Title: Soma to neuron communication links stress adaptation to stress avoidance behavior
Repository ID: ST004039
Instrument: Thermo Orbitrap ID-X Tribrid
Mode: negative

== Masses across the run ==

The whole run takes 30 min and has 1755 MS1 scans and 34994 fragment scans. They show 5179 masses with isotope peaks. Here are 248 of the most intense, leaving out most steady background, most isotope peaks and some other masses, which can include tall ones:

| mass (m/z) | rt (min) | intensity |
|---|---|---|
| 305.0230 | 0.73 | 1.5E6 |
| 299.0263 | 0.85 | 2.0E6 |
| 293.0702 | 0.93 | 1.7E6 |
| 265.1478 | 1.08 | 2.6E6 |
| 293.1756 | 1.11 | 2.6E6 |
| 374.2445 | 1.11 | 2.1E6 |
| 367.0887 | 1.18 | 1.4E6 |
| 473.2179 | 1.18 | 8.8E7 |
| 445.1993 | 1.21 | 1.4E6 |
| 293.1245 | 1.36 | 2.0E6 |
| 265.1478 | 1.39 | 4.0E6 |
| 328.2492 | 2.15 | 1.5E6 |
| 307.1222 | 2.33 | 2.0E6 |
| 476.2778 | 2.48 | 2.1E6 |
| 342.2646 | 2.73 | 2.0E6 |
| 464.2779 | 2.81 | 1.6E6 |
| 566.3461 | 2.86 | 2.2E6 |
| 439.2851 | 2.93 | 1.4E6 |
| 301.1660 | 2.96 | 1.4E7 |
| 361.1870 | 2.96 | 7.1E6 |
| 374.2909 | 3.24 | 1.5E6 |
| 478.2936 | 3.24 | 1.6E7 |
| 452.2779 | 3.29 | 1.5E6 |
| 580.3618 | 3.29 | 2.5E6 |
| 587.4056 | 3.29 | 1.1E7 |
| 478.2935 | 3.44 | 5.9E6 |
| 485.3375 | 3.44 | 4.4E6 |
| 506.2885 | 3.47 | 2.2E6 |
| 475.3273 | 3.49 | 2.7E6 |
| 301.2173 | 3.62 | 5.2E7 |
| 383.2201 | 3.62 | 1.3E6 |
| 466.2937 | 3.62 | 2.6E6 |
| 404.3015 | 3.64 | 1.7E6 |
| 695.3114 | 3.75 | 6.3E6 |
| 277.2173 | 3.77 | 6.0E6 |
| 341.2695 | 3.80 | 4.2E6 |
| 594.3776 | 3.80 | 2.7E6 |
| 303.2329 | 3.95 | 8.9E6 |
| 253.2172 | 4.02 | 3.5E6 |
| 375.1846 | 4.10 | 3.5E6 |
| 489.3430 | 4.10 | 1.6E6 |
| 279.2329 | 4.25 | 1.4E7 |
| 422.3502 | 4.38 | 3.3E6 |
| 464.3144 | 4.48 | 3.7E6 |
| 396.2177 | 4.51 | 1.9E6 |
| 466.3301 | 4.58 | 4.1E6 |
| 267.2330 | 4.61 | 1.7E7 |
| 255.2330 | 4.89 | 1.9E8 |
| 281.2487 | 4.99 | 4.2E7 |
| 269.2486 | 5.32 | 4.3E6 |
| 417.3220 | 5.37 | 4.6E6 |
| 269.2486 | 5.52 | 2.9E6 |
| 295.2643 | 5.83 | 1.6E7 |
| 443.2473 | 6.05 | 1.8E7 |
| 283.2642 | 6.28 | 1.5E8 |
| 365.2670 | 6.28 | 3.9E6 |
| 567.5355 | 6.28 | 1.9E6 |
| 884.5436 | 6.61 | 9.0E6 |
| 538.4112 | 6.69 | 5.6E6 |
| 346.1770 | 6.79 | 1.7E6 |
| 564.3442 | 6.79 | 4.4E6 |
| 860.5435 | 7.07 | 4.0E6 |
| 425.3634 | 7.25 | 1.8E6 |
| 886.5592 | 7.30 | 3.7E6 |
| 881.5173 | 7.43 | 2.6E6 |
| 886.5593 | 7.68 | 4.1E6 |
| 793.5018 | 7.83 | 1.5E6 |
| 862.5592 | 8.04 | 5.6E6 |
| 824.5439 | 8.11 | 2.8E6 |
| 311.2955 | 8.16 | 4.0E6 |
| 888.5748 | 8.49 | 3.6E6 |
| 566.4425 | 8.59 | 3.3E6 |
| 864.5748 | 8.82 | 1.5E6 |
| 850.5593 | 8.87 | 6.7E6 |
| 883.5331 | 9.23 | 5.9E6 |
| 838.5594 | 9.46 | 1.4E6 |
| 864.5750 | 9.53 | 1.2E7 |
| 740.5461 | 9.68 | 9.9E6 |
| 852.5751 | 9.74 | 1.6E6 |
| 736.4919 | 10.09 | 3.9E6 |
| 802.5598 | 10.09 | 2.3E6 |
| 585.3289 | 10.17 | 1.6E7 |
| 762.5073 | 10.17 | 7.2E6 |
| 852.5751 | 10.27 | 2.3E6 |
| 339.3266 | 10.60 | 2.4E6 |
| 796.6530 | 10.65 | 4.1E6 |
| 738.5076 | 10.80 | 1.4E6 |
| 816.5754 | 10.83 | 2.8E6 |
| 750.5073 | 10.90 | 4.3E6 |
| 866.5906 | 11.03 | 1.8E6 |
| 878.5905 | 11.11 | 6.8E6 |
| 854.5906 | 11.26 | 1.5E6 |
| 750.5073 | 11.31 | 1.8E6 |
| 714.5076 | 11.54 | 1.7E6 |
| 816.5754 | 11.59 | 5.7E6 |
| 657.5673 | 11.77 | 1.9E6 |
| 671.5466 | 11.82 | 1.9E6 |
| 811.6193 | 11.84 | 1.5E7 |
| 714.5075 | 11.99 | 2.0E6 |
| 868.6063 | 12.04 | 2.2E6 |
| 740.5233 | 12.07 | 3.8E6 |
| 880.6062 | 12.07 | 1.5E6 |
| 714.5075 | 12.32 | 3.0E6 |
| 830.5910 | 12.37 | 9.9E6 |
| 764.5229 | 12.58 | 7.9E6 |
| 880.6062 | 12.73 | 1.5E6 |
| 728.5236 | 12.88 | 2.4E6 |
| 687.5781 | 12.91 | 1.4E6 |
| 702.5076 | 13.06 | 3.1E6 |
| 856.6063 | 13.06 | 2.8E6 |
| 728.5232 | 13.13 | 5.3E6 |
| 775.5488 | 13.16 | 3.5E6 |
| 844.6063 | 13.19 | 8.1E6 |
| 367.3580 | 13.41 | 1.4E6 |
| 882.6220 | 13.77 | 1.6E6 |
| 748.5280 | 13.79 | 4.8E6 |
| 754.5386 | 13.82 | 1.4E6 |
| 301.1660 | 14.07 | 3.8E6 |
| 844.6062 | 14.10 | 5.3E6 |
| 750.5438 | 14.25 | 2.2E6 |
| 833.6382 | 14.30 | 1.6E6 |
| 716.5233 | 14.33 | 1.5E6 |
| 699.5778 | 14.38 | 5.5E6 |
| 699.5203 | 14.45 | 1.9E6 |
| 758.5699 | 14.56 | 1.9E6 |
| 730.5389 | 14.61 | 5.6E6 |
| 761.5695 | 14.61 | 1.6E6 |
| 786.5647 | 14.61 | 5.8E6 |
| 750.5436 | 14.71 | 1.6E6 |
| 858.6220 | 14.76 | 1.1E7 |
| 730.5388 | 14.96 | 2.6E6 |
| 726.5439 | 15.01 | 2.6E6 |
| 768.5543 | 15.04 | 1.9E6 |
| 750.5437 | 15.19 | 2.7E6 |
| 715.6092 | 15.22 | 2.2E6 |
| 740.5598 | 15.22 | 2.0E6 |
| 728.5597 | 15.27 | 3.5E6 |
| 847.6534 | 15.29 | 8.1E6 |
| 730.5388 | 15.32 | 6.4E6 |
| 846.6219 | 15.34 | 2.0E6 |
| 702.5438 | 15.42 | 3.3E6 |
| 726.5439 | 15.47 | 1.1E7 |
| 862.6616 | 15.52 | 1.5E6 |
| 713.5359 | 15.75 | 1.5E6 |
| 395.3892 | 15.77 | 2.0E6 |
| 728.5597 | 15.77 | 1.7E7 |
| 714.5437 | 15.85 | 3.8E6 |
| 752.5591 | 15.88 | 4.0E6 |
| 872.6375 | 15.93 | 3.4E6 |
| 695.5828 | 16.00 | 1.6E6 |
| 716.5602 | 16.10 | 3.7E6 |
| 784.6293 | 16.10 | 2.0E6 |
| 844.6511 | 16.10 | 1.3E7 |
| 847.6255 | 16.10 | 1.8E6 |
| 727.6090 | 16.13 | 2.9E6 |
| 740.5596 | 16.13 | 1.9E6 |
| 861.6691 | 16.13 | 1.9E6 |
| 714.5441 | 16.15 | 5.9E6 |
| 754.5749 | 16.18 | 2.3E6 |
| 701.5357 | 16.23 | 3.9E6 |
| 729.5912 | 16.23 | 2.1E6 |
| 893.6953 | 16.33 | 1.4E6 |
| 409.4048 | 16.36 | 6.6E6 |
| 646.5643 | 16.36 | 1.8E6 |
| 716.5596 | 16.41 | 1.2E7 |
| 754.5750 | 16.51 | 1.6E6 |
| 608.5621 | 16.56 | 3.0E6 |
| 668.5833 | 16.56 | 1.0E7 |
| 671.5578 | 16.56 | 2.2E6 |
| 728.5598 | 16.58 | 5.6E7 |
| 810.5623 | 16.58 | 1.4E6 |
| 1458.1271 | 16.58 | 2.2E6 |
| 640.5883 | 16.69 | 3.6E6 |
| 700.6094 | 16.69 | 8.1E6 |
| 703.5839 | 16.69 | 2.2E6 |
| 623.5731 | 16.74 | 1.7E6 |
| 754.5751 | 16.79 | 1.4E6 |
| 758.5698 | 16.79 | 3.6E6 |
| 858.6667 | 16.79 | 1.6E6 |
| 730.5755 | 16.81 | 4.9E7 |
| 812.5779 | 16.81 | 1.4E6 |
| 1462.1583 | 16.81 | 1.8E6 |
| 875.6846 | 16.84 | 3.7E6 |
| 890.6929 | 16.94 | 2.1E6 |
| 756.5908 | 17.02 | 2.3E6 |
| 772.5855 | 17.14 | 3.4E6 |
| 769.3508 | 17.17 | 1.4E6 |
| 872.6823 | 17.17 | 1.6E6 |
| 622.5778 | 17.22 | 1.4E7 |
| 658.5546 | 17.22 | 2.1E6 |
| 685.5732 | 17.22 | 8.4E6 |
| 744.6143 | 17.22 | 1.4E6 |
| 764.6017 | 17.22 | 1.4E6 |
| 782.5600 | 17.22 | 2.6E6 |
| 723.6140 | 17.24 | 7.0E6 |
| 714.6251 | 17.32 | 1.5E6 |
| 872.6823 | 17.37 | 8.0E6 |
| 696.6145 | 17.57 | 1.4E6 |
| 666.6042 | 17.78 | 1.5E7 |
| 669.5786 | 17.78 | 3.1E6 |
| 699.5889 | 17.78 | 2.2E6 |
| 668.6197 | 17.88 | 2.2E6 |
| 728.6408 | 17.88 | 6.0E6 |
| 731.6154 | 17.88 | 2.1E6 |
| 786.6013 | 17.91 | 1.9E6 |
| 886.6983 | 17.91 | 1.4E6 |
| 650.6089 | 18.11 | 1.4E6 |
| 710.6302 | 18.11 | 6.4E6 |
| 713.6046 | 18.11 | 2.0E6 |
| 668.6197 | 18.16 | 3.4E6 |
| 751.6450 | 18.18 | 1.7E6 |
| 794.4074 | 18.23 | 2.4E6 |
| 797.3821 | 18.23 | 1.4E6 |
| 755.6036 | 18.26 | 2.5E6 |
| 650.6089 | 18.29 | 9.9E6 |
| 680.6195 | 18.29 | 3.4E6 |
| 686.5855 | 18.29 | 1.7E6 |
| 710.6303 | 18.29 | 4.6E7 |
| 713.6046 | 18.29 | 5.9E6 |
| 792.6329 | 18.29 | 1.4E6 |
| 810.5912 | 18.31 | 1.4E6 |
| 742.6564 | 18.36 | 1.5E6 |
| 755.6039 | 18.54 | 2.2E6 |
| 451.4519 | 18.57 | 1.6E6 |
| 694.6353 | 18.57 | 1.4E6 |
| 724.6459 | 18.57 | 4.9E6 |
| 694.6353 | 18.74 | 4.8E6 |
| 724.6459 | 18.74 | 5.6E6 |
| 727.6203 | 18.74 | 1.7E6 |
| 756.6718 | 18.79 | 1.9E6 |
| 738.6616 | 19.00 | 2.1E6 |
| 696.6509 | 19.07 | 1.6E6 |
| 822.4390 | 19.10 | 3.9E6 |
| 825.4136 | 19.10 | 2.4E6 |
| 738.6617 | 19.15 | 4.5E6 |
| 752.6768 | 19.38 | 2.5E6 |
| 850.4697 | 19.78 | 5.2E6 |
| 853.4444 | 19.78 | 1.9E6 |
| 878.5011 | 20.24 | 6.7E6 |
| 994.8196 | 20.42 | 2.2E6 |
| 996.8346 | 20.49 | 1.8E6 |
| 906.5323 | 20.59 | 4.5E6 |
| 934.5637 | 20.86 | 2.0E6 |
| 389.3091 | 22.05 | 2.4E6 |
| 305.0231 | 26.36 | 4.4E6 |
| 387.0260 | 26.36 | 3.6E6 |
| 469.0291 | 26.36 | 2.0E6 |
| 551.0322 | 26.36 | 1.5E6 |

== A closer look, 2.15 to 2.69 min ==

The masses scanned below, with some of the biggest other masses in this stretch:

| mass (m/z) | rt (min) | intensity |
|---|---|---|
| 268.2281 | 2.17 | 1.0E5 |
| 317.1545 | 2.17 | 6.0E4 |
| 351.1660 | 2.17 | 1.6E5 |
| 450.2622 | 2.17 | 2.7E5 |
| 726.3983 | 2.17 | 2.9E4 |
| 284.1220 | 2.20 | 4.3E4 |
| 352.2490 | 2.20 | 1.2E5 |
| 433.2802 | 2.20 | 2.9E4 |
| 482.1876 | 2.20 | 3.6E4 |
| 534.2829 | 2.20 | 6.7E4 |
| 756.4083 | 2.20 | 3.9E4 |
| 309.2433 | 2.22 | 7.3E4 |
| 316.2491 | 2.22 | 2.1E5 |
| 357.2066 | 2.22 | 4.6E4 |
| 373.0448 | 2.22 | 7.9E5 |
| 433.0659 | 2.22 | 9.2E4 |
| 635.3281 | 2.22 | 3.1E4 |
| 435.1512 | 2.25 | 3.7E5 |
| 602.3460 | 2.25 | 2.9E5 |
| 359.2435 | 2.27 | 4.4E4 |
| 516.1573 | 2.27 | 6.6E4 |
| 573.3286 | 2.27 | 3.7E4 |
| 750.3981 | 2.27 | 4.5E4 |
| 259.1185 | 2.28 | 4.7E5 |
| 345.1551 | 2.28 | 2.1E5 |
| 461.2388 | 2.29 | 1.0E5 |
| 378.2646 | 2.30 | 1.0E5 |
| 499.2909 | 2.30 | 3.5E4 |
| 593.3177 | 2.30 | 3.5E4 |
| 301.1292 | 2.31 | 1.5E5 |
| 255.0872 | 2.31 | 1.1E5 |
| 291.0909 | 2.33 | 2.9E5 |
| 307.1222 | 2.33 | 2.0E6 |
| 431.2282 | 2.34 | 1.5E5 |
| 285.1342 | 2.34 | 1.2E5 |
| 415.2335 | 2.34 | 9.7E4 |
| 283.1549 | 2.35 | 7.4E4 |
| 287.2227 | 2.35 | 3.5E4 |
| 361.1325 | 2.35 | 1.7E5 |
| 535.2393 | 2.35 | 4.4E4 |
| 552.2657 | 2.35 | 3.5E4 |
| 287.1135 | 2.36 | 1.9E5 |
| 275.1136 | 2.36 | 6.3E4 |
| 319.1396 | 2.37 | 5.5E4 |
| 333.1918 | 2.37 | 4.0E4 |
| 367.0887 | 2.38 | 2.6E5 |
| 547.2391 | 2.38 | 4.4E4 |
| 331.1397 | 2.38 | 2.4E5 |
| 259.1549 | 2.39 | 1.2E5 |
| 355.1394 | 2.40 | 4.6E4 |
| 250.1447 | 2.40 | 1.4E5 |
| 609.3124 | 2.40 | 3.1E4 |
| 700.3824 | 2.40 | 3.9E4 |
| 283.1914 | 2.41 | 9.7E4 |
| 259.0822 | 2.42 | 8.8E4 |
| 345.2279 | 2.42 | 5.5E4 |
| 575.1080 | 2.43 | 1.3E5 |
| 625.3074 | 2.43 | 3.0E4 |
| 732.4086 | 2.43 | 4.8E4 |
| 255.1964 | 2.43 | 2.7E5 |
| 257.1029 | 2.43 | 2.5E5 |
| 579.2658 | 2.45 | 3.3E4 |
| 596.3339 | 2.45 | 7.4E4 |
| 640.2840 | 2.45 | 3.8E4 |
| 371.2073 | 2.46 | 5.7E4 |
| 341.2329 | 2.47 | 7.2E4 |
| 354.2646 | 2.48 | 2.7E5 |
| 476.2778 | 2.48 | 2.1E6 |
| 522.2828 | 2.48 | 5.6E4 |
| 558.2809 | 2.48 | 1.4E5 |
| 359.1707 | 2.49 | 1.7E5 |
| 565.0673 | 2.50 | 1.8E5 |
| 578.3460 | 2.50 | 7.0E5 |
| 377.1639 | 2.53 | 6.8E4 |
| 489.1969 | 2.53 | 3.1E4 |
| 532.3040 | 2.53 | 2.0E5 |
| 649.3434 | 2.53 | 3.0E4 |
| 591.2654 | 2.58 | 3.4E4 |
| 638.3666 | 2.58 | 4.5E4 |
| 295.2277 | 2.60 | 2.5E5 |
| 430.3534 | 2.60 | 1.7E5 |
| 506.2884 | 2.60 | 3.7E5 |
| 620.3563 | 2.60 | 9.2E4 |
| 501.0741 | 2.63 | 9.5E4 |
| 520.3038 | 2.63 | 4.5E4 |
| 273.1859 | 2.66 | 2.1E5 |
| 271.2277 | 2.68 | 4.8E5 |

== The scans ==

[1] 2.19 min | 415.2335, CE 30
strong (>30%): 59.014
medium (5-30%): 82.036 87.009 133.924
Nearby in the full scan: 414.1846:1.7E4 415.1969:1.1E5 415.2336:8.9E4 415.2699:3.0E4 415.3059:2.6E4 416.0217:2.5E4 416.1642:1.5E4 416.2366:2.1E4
The ion is C21H35O8-. Estimated probability 0.94.
Peak assignments:
- 59.014 = C2H3O2-
- 87.009 = C3H3O3-

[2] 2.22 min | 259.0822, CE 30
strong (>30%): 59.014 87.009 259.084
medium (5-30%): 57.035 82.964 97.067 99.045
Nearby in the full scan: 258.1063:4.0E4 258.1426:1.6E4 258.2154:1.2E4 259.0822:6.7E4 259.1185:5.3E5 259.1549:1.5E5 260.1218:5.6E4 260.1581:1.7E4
The ion is C11H15O7-. Estimated probability 0.99.
Peak assignments:
- 57.035 = C3H5O-
- 59.014 = C2H3O2-
- 87.009 = C3H3O3-
- 97.067 = C6H9O-
- 99.045 = C5H7O2-
- 259.084 = C11H15O7- precursor

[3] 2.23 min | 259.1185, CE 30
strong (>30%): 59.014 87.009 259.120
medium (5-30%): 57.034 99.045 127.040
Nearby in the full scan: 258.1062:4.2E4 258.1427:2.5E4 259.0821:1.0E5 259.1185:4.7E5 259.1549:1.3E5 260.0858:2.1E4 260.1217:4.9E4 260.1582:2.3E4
The ion is C12H19O6-. Estimated probability 0.99.
Peak assignments:
- 57.034 = C3H5O-
- 59.014 = C2H3O2-
- 87.009 = C3H3O3-
- 99.045 = C5H7O2-
- 127.040 = C6H7O3-
- 259.120 = C12H19O6- precursor

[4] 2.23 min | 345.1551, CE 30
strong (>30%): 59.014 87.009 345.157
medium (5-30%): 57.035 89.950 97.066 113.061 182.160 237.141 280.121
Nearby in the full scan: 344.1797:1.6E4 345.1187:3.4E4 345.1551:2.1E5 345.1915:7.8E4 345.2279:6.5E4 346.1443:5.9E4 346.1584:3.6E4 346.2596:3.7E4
The ion is C16H25O8-. Estimated probability 0.97.
Peak assignments:
- 57.035 = C3H5O-
- 59.014 = C2H3O2-
- 87.009 = C3H3O3-
- 97.066 = C6H9O-
- 113.061 = C6H9O2-
- 345.157 = C16H25O8- precursor

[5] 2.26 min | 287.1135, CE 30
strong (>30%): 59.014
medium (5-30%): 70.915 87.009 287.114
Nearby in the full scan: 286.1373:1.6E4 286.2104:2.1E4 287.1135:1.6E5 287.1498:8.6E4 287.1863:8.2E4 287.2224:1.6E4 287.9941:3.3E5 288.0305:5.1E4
The ion is C13H19O7-. Estimated probability 0.90.
Peak assignments:
- 59.014 = C2H3O2-
- 87.009 = C3H3O3-
- 287.114 = C13H19O7- precursor

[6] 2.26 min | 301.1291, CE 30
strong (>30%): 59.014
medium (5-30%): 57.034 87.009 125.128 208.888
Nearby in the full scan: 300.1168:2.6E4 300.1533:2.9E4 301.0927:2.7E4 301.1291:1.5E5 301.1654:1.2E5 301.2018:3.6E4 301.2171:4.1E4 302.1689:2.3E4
Ion formula probably C14H21O7-. Estimated probability 0.57. The spectrum may be mixed.
Peak assignments:
- 57.034 = C3H5O-
- 59.014 = C2H3O2-
- 87.009 = C3H3O3-

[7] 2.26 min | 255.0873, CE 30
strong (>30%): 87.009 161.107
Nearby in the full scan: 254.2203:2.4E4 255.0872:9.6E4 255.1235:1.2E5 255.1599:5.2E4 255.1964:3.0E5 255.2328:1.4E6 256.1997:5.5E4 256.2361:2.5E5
The ion is C12H15O6-. A better scan would help confirm this. Estimated probability 0.94. The spectrum may be mixed.
Peak assignments:
- 87.009 = C3H3O3-

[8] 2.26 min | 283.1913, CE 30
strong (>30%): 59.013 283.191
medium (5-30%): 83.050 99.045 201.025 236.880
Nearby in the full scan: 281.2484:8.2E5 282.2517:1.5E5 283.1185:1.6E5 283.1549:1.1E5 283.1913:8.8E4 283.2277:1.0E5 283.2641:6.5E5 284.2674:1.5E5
The ion is C16H27O4-. Estimated probability 0.91.
Peak assignments:
- 59.013 = C2H3O2-
- 83.050 = C5H7O-
- 99.045 = C5H7O2-
- 283.191 = C16H27O4- precursor

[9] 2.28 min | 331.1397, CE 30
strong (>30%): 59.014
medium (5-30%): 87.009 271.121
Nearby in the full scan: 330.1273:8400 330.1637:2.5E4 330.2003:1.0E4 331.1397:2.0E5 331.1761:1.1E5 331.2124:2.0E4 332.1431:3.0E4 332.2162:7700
The ion is C15H23O8-. Estimated probability 0.99.
Peak assignments:
- 59.014 = C2H3O2-
- 87.009 = C3H3O3-

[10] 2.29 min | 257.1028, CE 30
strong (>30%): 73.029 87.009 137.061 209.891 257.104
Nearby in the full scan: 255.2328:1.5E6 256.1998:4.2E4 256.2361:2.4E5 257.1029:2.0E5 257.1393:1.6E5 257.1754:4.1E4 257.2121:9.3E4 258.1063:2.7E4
The ion is C12H17O6-. Estimated probability 0.98.
Peak assignments:
- 73.029 = C3H5O2-
- 87.009 = C3H3O3-
- 137.061 = C8H9O2-
- 257.104 = C12H17O6- precursor

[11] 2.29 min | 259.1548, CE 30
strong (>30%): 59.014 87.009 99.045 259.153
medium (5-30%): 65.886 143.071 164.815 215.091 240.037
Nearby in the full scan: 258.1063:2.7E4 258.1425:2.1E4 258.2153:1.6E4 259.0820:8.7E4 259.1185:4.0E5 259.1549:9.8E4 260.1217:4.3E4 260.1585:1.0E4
The ion is C13H23O5-. Estimated probability 1.00.
Peak assignments:
- 59.014 = C2H3O2-
- 87.009 = C3H3O3-
- 99.045 = C5H7O2-
- 143.071 = C7H11O3-
- 259.153 = C13H23O5- precursor

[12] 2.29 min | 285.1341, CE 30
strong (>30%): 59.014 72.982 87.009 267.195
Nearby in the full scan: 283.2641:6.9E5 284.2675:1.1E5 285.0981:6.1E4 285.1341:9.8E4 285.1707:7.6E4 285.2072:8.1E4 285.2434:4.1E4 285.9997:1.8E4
The ion is C14H21O6-. Estimated probability 0.94.
Peak assignments:
- 59.014 = C2H3O2-
- 87.009 = C3H3O3-

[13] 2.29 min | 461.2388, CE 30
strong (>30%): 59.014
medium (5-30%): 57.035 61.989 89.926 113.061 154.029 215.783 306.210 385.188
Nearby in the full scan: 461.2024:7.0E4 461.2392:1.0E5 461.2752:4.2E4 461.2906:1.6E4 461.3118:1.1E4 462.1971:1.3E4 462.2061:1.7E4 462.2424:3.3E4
The ion is C22H37O10-. Estimated probability 0.95.
Peak assignments:
- 57.035 = C3H5O-
- 59.014 = C2H3O2-
- 113.061 = C6H9O2-
- 385.188 = C19H29O8-

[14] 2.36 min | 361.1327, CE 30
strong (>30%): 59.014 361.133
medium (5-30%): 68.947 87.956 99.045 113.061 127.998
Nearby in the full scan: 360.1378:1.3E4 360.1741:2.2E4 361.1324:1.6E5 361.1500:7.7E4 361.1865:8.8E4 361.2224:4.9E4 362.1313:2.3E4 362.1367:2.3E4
Ranked ion formulas (unconfirmed): C16H25O7S- 0.65. Top candidate: [M-H]- of C16H26O7S. Assuming C16H25O7S-: fragments: 113.061 C6H9O2-, 99.045 C5H7O2-, 59.014 C2H3O2-. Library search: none. The spectrum may be mixed.

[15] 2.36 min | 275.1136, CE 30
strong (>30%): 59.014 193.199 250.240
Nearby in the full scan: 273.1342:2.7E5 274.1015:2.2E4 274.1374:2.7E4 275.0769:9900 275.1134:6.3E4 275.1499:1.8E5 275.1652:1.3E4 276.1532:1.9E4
The ion is C12H19O7-. Estimated probability 0.90.
Peak assignments:
- 59.014 = C2H3O2-

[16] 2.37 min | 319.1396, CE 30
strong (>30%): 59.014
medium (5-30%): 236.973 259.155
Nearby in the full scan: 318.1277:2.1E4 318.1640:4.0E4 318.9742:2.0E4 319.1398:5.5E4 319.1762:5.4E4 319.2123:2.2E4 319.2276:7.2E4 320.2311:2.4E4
Ion formula probably C14H23O8-. Estimated probability 0.83. The spectrum may be mixed.
Peak assignments:
- 59.014 = C2H3O2-

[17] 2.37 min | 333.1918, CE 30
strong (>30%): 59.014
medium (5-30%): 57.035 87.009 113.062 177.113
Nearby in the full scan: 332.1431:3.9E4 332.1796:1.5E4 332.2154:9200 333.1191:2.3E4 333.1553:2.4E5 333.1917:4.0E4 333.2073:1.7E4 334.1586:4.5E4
The ion is C16H29O7-. Estimated probability 0.91.
Peak assignments:
- 57.035 = C3H5O-
- 59.014 = C2H3O2-
- 87.009 = C3H3O3-
- 113.062 = C6H9O2-
- 177.113 = C8H17O4-

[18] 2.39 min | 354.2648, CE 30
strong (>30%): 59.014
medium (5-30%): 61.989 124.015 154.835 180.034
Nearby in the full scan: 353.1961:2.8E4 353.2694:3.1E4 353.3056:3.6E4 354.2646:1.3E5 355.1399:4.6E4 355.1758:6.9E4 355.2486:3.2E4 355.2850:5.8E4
The ion is C20H36NO4-. Estimated probability 0.92.
Peak assignments:
- 59.014 = C2H3O2-

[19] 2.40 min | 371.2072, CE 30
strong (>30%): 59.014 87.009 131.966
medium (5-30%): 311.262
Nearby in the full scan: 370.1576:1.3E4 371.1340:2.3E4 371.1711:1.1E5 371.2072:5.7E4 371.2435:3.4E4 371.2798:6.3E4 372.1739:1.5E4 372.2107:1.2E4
The ion is C19H31O7-. Estimated probability 0.99.
Peak assignments:
- 59.014 = C2H3O2-
- 87.009 = C3H3O3-

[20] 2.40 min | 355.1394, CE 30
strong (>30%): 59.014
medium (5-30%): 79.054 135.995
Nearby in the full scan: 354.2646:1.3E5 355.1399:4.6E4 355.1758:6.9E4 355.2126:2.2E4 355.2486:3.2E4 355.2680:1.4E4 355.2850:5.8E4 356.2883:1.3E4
The ion is C17H23O8-. Estimated probability 0.91.
Peak assignments:
- 59.014 = C2H3O2-

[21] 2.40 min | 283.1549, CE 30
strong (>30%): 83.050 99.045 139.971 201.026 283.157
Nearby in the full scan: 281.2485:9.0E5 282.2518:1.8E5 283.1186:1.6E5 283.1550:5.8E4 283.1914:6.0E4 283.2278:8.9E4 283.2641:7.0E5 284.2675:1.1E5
The ion is C15H23O5-. Estimated probability 0.96.
Peak assignments:
- 83.050 = C5H7O-
- 99.045 = C5H7O2-
- 283.157 = C15H23O5- precursor

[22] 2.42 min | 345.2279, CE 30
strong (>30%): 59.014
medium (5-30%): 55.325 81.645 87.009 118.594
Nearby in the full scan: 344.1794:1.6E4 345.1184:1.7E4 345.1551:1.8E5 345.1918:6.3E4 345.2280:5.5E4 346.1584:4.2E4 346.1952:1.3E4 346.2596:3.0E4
The ion is C18H33O6-. Estimated probability 0.94. The spectrum may be mixed.
Peak assignments:
- 59.014 = C2H3O2-
- 87.009 = C3H3O3-

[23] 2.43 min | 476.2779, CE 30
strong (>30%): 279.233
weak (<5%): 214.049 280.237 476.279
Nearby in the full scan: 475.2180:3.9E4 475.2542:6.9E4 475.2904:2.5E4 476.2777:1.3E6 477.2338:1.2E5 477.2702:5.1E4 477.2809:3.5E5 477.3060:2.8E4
lysophosphatidylethanolamine; LPE 18:2; C23H44NO7P; [M-H]-. The chain is known only by its carbons and double bonds.
Peak assignments:
- 279.233 = C18H31O2-
- 476.279 = C23H43NO7P- precursor

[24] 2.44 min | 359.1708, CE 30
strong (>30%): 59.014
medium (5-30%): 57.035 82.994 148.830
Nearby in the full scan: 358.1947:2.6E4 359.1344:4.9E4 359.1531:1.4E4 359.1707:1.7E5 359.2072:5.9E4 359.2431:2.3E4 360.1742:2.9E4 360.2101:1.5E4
The ion is C17H27O8-. Estimated probability 0.93.
Peak assignments:
- 57.035 = C3H5O-
- 59.014 = C2H3O2-

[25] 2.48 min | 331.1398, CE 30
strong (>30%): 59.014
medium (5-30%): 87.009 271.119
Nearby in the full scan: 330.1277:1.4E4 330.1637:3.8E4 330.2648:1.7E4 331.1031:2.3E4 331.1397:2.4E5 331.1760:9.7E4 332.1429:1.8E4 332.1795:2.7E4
The ion is C15H23O8-. Estimated probability 0.99.
Peak assignments:
- 59.014 = C2H3O2-
- 87.009 = C3H3O3-
- 271.119 = C13H19O6-

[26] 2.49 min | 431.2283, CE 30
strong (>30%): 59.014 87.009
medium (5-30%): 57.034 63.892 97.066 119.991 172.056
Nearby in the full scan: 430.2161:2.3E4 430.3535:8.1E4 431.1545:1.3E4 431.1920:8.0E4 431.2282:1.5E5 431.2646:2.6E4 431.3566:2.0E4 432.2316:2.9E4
The ion is C21H35O9-. Estimated probability 1.00.
Peak assignments:
- 57.034 = C3H5O-
- 59.014 = C2H3O2-
- 87.009 = C3H3O3-
- 97.066 = C6H9O-

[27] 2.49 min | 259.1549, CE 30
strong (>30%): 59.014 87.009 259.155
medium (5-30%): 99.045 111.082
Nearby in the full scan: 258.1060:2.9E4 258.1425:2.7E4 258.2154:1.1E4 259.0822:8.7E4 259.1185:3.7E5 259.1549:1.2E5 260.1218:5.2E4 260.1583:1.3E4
The ion is C13H23O5-. Estimated probability 0.99.
Peak assignments:
- 59.014 = C2H3O2-
- 87.009 = C3H3O3-
- 99.045 = C5H7O2-
- 111.082 = C7H11O-
- 259.155 = C13H23O5- precursor

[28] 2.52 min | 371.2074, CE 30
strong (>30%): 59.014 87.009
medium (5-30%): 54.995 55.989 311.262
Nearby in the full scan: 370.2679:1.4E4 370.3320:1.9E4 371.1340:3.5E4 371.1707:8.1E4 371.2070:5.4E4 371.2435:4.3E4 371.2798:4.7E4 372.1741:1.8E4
The ion is C19H31O7-. Estimated probability 0.94.
Peak assignments:
- 59.014 = C2H3O2-
- 87.009 = C3H3O3-

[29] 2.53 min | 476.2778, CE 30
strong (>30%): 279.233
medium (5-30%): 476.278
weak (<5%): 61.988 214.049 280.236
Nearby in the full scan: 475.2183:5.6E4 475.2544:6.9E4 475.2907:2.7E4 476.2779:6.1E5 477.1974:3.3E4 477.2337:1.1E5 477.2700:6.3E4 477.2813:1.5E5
[M-H]- of LPE 18:2, C23H44NO7P (rule-based lipid annotation).
Peak assignments:
- 279.233 = C18H31O2-
- 476.278 = C23H43NO7P- precursor

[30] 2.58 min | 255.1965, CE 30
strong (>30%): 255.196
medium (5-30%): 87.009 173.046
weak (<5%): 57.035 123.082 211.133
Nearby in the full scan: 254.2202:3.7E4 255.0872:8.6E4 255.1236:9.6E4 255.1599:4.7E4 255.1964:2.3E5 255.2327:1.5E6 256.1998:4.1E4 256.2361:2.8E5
The ion is C15H27O3-. Estimated probability 0.96.
Peak assignments:
- 57.035 = C3H5O-
- 87.009 = C3H3O3-
- 123.082 = C8H11O-
- 211.133 = C12H19O3-
- 255.196 = C15H27O3- precursor

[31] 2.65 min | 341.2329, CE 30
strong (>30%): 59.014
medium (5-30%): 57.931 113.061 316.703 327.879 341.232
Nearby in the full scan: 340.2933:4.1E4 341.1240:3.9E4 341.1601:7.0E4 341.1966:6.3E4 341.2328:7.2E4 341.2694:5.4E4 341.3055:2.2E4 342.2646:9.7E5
The ion is C19H33O5-. Estimated probability 0.94.
Peak assignments:
- 59.014 = C2H3O2-
- 113.061 = C6H9O2-
- 341.232 = C19H33O5- precursor

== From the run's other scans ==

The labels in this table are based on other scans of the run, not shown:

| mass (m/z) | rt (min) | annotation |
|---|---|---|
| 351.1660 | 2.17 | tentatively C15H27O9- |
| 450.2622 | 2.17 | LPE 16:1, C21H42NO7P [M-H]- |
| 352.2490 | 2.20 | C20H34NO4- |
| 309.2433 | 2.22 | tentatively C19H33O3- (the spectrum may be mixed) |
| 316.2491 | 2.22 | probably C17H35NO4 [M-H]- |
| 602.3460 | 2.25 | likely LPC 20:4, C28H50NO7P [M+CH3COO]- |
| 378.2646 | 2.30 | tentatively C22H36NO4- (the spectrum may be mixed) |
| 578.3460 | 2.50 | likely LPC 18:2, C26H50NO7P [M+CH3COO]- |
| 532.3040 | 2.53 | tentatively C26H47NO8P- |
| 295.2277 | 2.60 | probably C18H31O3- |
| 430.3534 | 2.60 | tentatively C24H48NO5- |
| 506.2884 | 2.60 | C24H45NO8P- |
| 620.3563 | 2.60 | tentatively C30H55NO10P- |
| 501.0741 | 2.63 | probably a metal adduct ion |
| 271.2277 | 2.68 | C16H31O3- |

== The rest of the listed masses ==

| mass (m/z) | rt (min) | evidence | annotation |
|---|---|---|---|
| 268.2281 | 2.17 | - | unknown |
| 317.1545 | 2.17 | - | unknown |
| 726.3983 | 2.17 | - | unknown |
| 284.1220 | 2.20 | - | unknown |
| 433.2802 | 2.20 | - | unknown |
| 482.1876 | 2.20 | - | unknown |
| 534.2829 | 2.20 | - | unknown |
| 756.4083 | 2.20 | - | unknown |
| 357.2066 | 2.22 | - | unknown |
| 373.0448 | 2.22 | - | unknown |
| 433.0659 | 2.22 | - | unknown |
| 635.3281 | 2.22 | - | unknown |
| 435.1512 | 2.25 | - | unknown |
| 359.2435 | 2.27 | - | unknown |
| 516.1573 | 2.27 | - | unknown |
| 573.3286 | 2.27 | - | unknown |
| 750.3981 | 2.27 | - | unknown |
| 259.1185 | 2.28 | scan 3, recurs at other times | C12H19O6- (perhaps background, or a peak's tail) |
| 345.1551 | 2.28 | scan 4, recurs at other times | C16H25O8- (perhaps background, or a peak's tail) |
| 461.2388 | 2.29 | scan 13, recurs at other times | C22H37O10- (perhaps background, or a peak's tail) |
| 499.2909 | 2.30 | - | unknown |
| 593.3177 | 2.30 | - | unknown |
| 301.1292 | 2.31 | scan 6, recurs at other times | tentatively C14H21O7- (the spectrum may be mixed) (perhaps background, or a peak's tail) |
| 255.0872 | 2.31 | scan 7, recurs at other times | probably C12H15O6- (the spectrum may be mixed) (perhaps background, or a peak's tail) |
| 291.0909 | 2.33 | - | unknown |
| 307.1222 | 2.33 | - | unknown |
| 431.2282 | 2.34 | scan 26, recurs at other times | C21H35O9- (perhaps background, or a peak's tail) |
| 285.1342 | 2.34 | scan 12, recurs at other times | C14H21O6- (perhaps background, or a peak's tail) |
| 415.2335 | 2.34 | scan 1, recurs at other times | C21H35O8- (perhaps background, or a peak's tail) |
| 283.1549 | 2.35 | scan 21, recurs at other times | C15H23O5- (perhaps background, or a peak's tail) |
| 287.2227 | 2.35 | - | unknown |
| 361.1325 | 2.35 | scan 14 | unknown |
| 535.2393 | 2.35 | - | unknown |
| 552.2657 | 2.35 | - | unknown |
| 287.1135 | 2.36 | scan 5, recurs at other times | C13H19O7- (perhaps background, or a peak's tail) |
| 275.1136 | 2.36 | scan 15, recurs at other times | C12H19O7- (perhaps background, or a peak's tail) |
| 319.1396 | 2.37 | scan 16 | tentatively C14H23O8- (the spectrum may be mixed) |
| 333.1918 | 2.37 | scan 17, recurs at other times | C16H29O7- (perhaps background, or a peak's tail) |
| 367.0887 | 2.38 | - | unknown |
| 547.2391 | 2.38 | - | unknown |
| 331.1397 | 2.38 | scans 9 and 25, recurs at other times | C15H23O8- (perhaps background, or a peak's tail) |
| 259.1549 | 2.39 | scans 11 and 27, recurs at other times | C13H23O5- (perhaps background, or a peak's tail) |
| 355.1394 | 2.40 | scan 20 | C17H23O8- |
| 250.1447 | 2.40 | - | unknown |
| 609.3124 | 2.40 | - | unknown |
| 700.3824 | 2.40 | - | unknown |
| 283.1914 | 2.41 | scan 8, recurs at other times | C16H27O4- (perhaps background, or a peak's tail) |
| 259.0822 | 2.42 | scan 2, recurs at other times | C11H15O7- (perhaps background, or a peak's tail) |
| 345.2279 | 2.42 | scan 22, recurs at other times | C18H33O6- (the spectrum may be mixed) (perhaps background, or a peak's tail) |
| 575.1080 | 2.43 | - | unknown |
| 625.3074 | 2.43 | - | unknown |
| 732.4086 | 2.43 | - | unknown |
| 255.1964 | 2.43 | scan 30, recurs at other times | C15H27O3- (perhaps background, or a peak's tail) |
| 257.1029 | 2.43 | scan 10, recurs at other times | C12H17O6- (perhaps background, or a peak's tail) |
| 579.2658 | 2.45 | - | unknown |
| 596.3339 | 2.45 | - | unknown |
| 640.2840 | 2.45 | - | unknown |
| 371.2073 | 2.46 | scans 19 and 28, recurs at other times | C19H31O7- (perhaps background, or a peak's tail) |
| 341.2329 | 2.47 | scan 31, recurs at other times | C19H33O5- (perhaps background, or a peak's tail) |
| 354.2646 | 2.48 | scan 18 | C20H36NO4- |
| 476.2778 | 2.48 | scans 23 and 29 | LPE 18:2, C23H44NO7P [M-H]- |
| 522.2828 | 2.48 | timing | probably [M+HCOO]- of the molecule that gives 476.2778 (LPE 18:2) |
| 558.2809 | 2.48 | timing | probably [M-H+CH3COONa]- of the molecule that gives 476.2778 (LPE 18:2) |
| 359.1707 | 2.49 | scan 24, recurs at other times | C17H27O8- (perhaps background, or a peak's tail) |
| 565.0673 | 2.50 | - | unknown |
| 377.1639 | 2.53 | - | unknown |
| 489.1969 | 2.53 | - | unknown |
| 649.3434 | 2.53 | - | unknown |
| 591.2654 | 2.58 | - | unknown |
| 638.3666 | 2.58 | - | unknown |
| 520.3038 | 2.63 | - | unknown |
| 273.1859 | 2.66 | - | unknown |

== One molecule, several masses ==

- At 2.48 min, 3 masses probably come from one molecule, LPE 18:2 (C23H44NO7P): 476.2778 [M-H]-, 522.2828 [M+HCOO]- and 558.2809 [M-H+CH3COONa]-.